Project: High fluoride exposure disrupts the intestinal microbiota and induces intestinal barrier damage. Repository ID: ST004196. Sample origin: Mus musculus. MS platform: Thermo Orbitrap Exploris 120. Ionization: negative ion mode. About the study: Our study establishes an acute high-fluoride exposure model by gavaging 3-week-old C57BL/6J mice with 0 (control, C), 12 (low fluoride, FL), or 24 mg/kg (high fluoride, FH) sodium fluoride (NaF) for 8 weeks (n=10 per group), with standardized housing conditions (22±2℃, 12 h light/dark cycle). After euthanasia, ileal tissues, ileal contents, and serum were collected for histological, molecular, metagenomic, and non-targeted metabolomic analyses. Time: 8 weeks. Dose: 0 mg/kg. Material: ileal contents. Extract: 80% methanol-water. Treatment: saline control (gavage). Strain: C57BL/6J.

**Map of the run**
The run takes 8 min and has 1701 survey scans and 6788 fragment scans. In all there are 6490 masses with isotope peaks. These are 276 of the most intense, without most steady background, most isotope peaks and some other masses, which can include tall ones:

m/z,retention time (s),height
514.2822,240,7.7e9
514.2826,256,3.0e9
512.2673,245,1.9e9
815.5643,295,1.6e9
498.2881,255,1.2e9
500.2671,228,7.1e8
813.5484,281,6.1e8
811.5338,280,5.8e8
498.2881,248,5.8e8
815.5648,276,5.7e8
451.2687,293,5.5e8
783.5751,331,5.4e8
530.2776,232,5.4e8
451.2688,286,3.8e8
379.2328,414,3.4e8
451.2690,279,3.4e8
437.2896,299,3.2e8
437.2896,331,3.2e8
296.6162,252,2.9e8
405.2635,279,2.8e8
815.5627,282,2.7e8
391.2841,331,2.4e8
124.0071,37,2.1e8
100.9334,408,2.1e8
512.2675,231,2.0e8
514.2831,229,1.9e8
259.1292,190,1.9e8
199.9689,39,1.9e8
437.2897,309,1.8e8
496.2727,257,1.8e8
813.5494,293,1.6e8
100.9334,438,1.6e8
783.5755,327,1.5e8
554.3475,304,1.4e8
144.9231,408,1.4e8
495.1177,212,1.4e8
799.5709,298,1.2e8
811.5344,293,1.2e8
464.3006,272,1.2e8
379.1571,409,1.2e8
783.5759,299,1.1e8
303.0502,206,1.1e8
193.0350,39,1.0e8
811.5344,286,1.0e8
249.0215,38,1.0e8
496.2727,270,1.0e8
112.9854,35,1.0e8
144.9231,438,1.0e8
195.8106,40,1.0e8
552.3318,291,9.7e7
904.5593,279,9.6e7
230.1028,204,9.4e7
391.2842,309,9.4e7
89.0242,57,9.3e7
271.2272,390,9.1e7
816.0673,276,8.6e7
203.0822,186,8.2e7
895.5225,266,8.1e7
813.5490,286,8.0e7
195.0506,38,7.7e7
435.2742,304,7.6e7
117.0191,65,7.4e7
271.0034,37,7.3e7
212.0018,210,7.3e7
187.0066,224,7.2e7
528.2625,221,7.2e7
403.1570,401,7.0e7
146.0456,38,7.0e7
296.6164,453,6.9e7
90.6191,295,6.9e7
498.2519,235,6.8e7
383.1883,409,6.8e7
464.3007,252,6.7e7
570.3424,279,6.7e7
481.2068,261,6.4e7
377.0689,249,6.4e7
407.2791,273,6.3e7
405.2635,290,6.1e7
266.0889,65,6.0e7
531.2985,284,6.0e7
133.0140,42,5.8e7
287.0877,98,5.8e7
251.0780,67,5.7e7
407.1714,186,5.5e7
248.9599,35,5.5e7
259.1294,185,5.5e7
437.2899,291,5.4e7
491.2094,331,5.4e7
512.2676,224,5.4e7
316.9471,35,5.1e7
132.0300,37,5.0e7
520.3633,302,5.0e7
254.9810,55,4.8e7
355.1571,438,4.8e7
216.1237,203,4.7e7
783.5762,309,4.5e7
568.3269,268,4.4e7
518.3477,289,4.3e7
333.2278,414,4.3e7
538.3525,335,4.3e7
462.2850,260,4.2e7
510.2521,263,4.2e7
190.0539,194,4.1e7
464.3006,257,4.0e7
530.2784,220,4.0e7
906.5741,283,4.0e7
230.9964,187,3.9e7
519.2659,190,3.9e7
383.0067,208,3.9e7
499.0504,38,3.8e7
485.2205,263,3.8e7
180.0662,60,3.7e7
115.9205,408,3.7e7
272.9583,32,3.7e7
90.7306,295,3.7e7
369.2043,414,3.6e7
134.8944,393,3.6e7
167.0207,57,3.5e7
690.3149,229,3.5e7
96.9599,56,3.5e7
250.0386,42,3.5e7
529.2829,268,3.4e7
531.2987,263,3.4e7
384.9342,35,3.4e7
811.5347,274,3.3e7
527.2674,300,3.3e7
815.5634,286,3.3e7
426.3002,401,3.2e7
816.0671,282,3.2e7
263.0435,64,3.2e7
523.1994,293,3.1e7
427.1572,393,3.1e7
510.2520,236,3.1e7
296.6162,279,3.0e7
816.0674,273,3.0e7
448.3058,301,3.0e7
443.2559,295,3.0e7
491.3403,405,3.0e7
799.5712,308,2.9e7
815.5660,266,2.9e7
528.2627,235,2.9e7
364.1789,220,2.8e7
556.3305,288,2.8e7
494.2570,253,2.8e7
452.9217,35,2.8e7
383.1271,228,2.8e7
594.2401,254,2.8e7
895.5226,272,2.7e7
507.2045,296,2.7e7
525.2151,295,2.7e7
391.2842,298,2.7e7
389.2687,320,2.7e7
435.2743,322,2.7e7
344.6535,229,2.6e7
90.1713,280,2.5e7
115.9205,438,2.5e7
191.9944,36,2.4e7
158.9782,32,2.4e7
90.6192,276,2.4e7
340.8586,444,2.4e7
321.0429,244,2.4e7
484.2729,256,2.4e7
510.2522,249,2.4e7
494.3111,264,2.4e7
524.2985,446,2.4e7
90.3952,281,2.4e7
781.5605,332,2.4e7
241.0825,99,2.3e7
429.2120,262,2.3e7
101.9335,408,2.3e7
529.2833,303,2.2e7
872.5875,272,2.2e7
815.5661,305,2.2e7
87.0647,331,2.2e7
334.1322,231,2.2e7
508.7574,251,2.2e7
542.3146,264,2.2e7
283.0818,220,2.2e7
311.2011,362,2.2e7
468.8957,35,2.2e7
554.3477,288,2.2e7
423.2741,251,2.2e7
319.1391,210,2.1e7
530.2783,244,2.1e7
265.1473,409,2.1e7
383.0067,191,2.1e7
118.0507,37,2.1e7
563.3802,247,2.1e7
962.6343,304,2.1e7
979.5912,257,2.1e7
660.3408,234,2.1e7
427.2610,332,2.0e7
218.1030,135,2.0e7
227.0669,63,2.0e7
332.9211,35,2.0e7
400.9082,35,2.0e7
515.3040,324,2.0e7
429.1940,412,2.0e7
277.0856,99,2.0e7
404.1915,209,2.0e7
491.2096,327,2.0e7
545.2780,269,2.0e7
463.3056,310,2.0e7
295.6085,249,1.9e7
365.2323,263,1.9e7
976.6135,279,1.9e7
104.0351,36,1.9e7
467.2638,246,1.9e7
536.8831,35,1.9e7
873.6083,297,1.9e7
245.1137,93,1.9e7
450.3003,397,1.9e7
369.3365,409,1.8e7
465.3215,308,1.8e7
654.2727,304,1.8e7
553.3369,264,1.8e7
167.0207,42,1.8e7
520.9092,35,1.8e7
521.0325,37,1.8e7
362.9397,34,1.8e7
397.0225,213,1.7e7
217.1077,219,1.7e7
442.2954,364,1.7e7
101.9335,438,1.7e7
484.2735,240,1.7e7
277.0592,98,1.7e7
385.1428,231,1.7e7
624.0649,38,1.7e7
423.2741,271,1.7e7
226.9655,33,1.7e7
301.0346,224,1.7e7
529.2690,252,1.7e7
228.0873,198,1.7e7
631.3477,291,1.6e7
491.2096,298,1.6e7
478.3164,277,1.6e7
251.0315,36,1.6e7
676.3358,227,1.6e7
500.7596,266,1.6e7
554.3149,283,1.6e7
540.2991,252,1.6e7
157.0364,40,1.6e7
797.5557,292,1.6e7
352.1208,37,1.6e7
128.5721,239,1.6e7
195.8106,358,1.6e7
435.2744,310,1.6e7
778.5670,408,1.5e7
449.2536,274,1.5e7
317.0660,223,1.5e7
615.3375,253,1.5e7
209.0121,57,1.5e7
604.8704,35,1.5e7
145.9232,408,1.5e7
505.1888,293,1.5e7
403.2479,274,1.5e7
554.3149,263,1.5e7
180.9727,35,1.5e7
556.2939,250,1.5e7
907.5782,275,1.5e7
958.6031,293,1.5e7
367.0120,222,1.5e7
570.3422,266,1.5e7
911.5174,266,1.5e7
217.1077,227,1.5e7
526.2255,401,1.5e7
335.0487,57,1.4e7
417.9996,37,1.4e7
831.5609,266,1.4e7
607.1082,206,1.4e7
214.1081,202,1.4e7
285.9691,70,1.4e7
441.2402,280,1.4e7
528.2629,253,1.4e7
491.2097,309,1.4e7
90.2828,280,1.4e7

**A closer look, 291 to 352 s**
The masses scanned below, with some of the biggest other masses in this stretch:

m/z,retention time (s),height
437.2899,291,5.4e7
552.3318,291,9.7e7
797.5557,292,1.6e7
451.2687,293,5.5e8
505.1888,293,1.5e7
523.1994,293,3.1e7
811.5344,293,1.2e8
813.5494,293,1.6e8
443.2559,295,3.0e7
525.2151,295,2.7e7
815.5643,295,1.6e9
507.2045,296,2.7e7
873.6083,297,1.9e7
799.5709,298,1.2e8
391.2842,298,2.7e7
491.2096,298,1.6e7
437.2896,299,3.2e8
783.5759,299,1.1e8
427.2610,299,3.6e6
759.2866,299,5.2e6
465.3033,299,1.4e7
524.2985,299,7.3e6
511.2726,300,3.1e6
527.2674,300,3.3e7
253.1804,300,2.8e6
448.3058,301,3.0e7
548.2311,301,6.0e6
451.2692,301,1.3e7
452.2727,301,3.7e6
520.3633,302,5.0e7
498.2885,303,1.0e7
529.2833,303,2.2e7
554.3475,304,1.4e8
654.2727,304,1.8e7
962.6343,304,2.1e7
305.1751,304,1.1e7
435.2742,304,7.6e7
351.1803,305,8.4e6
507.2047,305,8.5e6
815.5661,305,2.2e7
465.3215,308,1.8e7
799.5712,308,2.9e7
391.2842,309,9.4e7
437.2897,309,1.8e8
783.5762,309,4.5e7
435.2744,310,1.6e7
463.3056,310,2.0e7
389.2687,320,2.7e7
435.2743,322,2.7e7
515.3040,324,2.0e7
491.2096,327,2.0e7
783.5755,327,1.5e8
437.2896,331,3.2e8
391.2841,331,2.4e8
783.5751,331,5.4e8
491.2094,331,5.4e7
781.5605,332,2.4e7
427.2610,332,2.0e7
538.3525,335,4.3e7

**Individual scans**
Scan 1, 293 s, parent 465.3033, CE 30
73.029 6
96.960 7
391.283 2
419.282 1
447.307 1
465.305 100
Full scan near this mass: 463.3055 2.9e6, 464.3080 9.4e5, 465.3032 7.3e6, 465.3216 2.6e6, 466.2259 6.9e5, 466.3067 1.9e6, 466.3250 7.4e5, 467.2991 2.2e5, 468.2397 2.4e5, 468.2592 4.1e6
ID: [M-H]- of C27H46O4S; a weak lead is cholesterol sulfate, CC(C)CCCC(C)C1CCC2C3CC=C4CC(OS(=O)(=O)O)CCC4(C)C3CCC12C or something close to it. Confidence 0.52. Likely class: Steroids and steroid derivatives.
Peak formulas, by exact mass: 73.029 C3H5O2-; 96.960 HO4S-; 465.305 C27H45O4S- precursor
Possible structures for C27H46O4S [M-H]- (probability): cholesterol sulfate, CC(C)CCCC(C)C1CCC2C3CC=C4CC(OS(=O)(=O)O)CCC4(C)C3CCC12C: 0.36; CC(CCC(C)(C)C)C1CCC2C3CC=C4CC(OS(=O)(=O)O)CCC4(C)C3CCC12C: 0.08; CC(C)CCCC(C)C1CC2C3CC=C4CC(OS(=O)(=O)O)CCC4(C)C3CCC2(C)C1: 0.06; CCCCCCCCC1CCC2C3CC=C4CC(OS(=O)(=O)O)CCC4(C)C3CCC12C: 0.04; CC(C)CCCC(C)C1CCC2C3CC=C4CCCC(OS(=O)(=O)O)C4(C)C3CCC12C: 0.04; other: 0.42

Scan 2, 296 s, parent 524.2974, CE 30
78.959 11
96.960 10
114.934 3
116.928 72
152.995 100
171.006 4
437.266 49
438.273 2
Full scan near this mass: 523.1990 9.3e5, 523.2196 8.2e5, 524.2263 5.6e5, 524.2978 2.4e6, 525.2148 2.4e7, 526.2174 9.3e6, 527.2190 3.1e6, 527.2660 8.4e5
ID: Tentatively the lipid LPS 18:0 (C24H48NO9P, [M-H]-). Confidence 0.62.
Peak formulas, by exact mass: 78.959 O3P-; 152.995 C3H6O5P-; 437.266 C21H42O7P- loss of C3H5NO2

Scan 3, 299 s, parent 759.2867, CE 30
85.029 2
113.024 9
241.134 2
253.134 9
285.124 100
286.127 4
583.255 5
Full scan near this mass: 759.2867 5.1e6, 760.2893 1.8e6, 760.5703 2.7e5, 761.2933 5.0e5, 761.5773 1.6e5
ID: C39H43N4O12-; most likely C39H44N4O12 as [M-H]-. No structure assigned. Confidence 0.92. Likely class: Tetrapyrroles and derivatives.
Peak formulas, by exact mass: 113.024 C5H5O3-; 253.134 C16H17N2O-; 285.124 C16H17N2O3-; 583.255 C33H35N4O6- loss of C6H8O6
Possible structures for C39H44N4O12 [M-H]- (probability): mono(glucosyluronic acid)bilirubin, C=CC1=C(C)C(=Cc2[nH]c(Cc3[nH]c(C=C4NC(=O)C(C)=C4C=C)c(C)c3CCC(=O)OC3OC(C(=O)O)C(O)C(O)C3O)c(CCC(=O)O)c2C)NC1=O: 0.22; Bilirubin glucuronide, C=CC1=C(C)C(=Cc2[nH]c(Cc3[nH]c(C=C4NC(=O)C(C)=C4C=C)c(C)c3CCC(=O)O)c(CCC(=O)OC3OC(C(=O)O)C(O)C(O)C3O)c2C)NC1=O: 0.19; other: 0.59

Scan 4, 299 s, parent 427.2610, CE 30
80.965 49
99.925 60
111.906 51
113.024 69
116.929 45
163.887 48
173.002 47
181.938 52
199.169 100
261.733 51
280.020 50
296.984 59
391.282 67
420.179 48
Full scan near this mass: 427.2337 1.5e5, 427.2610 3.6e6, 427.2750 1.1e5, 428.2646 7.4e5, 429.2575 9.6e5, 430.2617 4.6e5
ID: Composition C24H40ClO4-; not identified further. A better scan would help confirm this.

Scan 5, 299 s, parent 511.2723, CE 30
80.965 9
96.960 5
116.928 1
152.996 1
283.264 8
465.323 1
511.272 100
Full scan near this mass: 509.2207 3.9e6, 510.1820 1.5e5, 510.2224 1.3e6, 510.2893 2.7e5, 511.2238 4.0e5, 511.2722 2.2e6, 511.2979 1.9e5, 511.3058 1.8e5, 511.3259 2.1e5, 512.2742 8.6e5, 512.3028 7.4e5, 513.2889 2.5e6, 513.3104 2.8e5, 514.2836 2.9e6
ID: Formula candidates: C27H43O7S- 0.24.

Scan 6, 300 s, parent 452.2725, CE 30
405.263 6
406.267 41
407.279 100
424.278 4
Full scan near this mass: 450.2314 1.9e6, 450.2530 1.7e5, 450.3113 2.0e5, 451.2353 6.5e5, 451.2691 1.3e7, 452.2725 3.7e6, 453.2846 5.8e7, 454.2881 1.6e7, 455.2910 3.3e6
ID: Composition C25H39O7-; not identified further. Confidence 0.98. Likely class: Steroids and steroid derivatives. The selected precursor is its M+1 isotope peak.

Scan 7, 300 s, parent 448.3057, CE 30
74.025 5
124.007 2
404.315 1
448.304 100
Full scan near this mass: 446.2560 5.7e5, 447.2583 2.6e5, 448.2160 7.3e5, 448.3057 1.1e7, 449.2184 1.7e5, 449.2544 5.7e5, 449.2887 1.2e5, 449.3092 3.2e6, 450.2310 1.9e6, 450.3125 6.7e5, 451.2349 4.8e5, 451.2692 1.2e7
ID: [M-H]- of C26H43NO5; a weak lead is Glycoursodeoxycholic acid, CC(CCC(=O)NCC(=O)O)C1CCC2C3C(O)CC4CC(O)CCC4(C)C3CCC12C or something close to it. Confidence 0.63. Likely class: Steroids and steroid derivatives.
Peak formulas, by exact mass: 74.025 C2H4NO2-; 404.315 C25H42NO3- loss of CO2; 448.304 C26H42NO5- precursor

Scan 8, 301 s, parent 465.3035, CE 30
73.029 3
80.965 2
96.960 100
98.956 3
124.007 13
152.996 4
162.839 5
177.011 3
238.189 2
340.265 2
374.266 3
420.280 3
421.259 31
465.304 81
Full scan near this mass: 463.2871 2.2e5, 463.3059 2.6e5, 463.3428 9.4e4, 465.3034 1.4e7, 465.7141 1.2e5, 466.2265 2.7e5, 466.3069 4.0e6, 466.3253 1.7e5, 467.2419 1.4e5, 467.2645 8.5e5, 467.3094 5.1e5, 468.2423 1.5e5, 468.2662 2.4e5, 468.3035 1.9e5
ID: [M-H]- of C27H46O4S; probably cholesterol sulfate, CC(C)CCCC(C)C1CCC2C3CC=C4CC(OS(=O)(=O)O)CCC4(C)C3CCC12C or a near isomer. Confidence 0.78.
Peak formulas, by exact mass: 96.960 HO4S-; 465.304 C27H45O4S- precursor

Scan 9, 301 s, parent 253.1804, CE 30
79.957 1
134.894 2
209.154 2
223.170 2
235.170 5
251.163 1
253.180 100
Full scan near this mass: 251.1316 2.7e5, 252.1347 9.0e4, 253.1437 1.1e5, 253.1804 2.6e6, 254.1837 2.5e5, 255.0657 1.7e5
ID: C15H25O3-; most likely C15H26O3 as [M-H]-. No structure assigned. Confidence 0.98.
Peak formulas, by exact mass: 209.154 C13H21O2- loss of C2H4O; 223.170 C14H23O2- loss of CH2O; 235.170 C15H23O2- loss of H2O; 253.180 C15H25O3- precursor

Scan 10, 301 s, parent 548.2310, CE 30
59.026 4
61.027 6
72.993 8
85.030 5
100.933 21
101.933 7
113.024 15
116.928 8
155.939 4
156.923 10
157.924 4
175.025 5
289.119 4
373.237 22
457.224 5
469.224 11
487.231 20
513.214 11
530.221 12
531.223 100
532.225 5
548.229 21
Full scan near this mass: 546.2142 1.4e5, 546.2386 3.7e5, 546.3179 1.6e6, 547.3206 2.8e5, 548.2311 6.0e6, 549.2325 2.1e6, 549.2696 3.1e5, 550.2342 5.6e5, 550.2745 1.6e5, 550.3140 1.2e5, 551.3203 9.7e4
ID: Precursor loses H2O to 530.221.

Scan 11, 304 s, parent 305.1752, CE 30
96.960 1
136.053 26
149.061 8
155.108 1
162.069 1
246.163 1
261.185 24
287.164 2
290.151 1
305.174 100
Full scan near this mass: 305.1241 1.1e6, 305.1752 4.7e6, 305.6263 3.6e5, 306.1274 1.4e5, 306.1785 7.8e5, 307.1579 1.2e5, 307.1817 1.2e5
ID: Composition C18H25O4-; not identified further. Confidence 1.00.
Peak formulas, by exact mass: 136.053 C8H8O2-•; 149.061 C9H9O2- loss of C9H16O2; 155.108 C9H15O2- loss of C9H10O2; 261.185 C17H25O2- loss of CO2; 287.164 C18H23O3- loss of H2O; 305.174 C18H25O4- precursor

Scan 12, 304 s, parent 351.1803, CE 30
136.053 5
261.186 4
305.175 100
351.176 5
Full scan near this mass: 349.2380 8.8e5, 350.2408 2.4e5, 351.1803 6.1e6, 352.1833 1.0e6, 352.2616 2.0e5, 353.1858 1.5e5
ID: Composition C19H27O6-; not identified further. Confidence 0.99.
Peak formulas, by exact mass: 261.186 C17H25O2- loss of C2H2O4; 305.175 C18H25O4- loss of CH2O2

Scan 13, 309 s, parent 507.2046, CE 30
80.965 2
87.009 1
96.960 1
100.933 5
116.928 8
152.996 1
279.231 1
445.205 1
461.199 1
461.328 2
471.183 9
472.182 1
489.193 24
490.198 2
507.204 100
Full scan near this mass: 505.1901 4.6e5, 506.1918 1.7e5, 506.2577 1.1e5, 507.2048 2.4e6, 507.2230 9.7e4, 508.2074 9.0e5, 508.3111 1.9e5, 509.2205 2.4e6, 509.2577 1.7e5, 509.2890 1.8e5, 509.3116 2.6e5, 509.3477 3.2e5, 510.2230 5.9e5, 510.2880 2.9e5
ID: Precursor loses H2O to 489.193, 2 H2O to 471.183.

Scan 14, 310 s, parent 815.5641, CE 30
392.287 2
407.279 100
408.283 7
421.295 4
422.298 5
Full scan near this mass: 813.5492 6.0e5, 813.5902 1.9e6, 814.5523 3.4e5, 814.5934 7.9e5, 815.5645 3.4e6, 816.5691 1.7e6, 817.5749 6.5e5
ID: Tentative composition C48H79O10-. Confidence 0.89.
Peak formulas, by exact mass: 407.279 C24H39O5-; 421.295 C25H41O5-

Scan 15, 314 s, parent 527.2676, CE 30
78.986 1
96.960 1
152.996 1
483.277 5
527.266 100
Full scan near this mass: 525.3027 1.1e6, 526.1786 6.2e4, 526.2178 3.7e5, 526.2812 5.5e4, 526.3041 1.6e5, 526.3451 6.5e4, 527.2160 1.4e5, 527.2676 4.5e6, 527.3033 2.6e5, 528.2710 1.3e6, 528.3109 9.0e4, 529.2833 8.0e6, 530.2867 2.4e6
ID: Tentative composition C27H43O8S-. Confidence 0.68. Likely class: Steroids and steroid derivatives.
Peak formulas, by exact mass: 78.986 CH3O2S-; 96.960 HO4S-; 483.277 C26H43O6S- loss of CO2; 527.266 C27H43O8S- precursor

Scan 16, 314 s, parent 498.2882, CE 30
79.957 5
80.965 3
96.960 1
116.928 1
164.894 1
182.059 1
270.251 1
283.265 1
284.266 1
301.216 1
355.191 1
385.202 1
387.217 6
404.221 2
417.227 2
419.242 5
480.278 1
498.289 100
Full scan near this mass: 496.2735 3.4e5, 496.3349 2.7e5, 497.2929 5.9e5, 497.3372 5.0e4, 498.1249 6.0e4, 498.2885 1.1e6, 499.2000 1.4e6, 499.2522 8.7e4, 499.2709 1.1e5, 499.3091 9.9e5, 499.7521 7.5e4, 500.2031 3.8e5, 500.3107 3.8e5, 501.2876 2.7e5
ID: Tentative composition C26H44NO6S-. A better scan would help confirm this. Confidence 0.72.
Peak formulas, by exact mass: 80.965 HO3S-; 96.960 HO4S-; 301.216 C20H29O2- loss of C6H15NO4S; 387.217 C23H31O5-; 419.242 C24H35O6-; 480.278 C26H42NO5S- loss of H2O; 498.289 C26H44NO6S- precursor

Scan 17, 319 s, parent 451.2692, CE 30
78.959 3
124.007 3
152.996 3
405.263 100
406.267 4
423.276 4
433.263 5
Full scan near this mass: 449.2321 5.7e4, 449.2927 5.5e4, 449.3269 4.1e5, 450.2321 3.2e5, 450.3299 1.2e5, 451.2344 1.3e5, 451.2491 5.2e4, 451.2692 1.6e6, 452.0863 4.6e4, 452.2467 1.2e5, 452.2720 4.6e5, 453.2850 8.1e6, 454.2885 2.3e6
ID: Composition C25H39O7-; not identified further. Confidence 1.00. Likely class: Steroids and steroid derivatives.
Peak formulas, by exact mass: 405.263 C24H37O5- loss of CH2O2; 423.276 C24H39O6- loss of CO

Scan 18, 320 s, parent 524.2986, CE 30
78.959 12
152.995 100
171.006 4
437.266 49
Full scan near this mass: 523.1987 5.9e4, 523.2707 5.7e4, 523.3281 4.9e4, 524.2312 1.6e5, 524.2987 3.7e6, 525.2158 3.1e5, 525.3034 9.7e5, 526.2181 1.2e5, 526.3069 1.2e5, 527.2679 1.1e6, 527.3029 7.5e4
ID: C24H48NO9P, seen as [M-H]-: LPS 18:0.
Peak formulas, by exact mass: 78.959 O3P-; 152.995 C3H6O5P-; 171.006 C3H8O6P-; 437.266 C21H42O7P- loss of C3H5NO2

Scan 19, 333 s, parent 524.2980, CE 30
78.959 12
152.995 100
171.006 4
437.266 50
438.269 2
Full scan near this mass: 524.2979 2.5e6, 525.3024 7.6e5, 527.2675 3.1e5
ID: C24H48NO9P, seen as [M-H]-: LPS 18:0. The spectrum gives chain length, not branching or attachment site.
Peak formulas, by exact mass: 78.959 O3P-; 152.995 C3H6O5P-; 171.006 C3H8O6P-; 437.266 C21H42O7P- loss of C3H5NO2

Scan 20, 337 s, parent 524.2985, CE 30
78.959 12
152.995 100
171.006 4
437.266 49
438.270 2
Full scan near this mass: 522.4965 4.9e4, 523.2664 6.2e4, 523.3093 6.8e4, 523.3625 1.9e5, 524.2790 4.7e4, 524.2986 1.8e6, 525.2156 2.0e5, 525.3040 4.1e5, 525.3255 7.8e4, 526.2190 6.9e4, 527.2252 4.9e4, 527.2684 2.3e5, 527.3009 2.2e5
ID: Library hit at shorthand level: LPS 18:0 | C24H48NO9P | [M-H]-.
Peak formulas, by exact mass: 78.959 O3P-; 152.995 C3H6O5P-; 171.006 C3H8O6P-; 437.266 C21H42O7P- loss of C3H5NO2

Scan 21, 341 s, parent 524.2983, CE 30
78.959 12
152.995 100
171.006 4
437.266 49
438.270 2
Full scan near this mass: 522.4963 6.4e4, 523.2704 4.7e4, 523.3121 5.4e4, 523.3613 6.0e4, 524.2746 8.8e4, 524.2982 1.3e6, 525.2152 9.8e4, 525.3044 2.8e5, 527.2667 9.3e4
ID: LPS 18:0, C24H48NO9P, [M-H]- (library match).
Peak formulas, by exact mass: 78.959 O3P-; 152.995 C3H6O5P-; 171.006 C3H8O6P-; 437.266 C21H42O7P- loss of C3H5NO2

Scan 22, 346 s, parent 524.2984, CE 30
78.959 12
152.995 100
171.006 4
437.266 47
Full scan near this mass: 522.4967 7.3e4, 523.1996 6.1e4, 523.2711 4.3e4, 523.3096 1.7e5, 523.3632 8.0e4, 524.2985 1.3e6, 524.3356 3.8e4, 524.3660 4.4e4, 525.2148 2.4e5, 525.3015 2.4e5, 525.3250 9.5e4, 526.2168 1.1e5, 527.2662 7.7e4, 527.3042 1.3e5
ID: [M-H]- of LPS 18:0, C24H48NO9P; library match, given at the level the spectrum supports. Branching and the place of the chain on the backbone are not determined.
Peak formulas, by exact mass: 78.959 O3P-; 152.995 C3H6O5P-; 171.006 C3H8O6P-; 437.266 C21H42O7P- loss of C3H5NO2

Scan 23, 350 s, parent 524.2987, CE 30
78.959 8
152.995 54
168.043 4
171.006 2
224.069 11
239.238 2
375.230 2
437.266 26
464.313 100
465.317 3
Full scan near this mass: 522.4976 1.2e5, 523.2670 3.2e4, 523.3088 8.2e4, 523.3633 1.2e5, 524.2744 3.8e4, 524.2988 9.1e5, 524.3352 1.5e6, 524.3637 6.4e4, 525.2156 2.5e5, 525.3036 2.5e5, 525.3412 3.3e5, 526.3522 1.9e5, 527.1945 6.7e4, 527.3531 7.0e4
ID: Composition C24H47NO9P-; not identified further. Confidence 1.00. Likely class: Glycerophospholipids.
Peak formulas, by exact mass: 78.959 O3P-; 152.995 C3H6O5P-; 224.069 C7H15NO5P-; 437.266 C21H42O7P- loss of C3H5NO2

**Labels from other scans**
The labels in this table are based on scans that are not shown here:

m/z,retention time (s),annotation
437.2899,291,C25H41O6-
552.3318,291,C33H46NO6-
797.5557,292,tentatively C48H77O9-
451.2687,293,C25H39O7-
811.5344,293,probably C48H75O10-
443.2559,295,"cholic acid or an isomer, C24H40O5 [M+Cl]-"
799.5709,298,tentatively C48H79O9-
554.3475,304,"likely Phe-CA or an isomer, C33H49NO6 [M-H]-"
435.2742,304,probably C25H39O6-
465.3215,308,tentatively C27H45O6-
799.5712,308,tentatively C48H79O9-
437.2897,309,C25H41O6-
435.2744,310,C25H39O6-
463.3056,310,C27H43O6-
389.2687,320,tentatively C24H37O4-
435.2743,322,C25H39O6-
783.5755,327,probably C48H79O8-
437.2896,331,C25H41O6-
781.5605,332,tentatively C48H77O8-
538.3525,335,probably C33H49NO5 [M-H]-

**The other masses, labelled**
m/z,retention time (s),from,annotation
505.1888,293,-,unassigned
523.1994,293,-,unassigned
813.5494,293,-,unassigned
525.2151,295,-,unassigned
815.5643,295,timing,probably [2M-H]- of the molecule that gives 443.2559 (cholic acid or an isomer)
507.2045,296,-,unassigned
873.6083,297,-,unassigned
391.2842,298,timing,probably [M-H]- of the molecule that gives 427.2610 (C24H40O4)
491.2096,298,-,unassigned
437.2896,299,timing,probably [M+HCOO]- of the molecule that gives 427.2610 (C24H40O4)
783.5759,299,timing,probably [2M-H]- of the molecule that gives 427.2610 (C24H40O4)
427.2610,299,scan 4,"probably C24H40ClO4-, which with 391.2842, 437.2896 and 783.5759 fits [M+Cl]- of C24H40O4"
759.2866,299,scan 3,probably C39H44N4O12 [M-H]-
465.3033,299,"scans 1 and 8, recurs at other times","likely cholesterol sulfate or an isomer, C27H46O4S [M-H]- (perhaps background, or a peak's tail)"
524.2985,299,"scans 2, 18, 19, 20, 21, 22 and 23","putatively LPS 18:0, C24H48NO9P [M-H]-"
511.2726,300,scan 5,unassigned
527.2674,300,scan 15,tentatively C27H43O8S-
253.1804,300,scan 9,probably C15H26O3 [M-H]-
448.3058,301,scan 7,"tentatively Glycoursodeoxycholic acid or an isomer, C26H43NO5 [M-H]-"
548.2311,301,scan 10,unassigned
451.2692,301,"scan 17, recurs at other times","C25H39O7- (perhaps background, or a peak's tail)"
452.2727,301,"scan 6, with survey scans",probably an isotope peak of 451.2692
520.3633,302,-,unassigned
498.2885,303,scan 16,tentatively C26H44NO6S-
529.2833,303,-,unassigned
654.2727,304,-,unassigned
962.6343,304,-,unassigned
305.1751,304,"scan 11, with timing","C18H25O4-, probably an in-source fragment of the molecule that gives 351.1803 (C19H27O6-)"
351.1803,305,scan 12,C19H27O6-
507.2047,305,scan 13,unassigned
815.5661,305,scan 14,tentatively C48H79O10-
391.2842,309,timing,probably [M-H]- of the molecule that gives 437.2897 (C24H40O4)
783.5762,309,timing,probably [2M-H]- of the molecule that gives 437.2897 (C24H40O4)
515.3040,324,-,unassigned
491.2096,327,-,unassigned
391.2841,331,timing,probably [M-H]- of the molecule that gives 437.2896 (C24H40O4)
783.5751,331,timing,probably [2M-H]- of the molecule that gives 437.2896 (C24H40O4)
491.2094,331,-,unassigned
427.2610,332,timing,probably [M+Cl]- of the molecule that gives 437.2896 (C24H40O4)

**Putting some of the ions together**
- At 295 s, 2 masses probably come from one molecule, cholic acid or an isomer (C24H40O5): 443.2559 [M+Cl]- and 815.5643 [2M-H]-.
- At 299 s, 4 masses probably come from one molecule, C24H40O4: 427.2610 [M+Cl]-, 391.2842 [M-H]-, 437.2896 [M+HCOO]- and 783.5759 [2M-H]-.
- At 309 s, 3 masses probably come from one molecule, C24H40O4: 437.2897 [M+HCOO]-, 391.2842 [M-H]- and 783.5762 [2M-H]-.
- At 331 s, 4 masses probably come from one molecule, C24H40O4: 437.2896 [M+HCOO]-, 391.2841 [M-H]-, 427.2610 [M+Cl]- and 783.5751 [2M-H]-.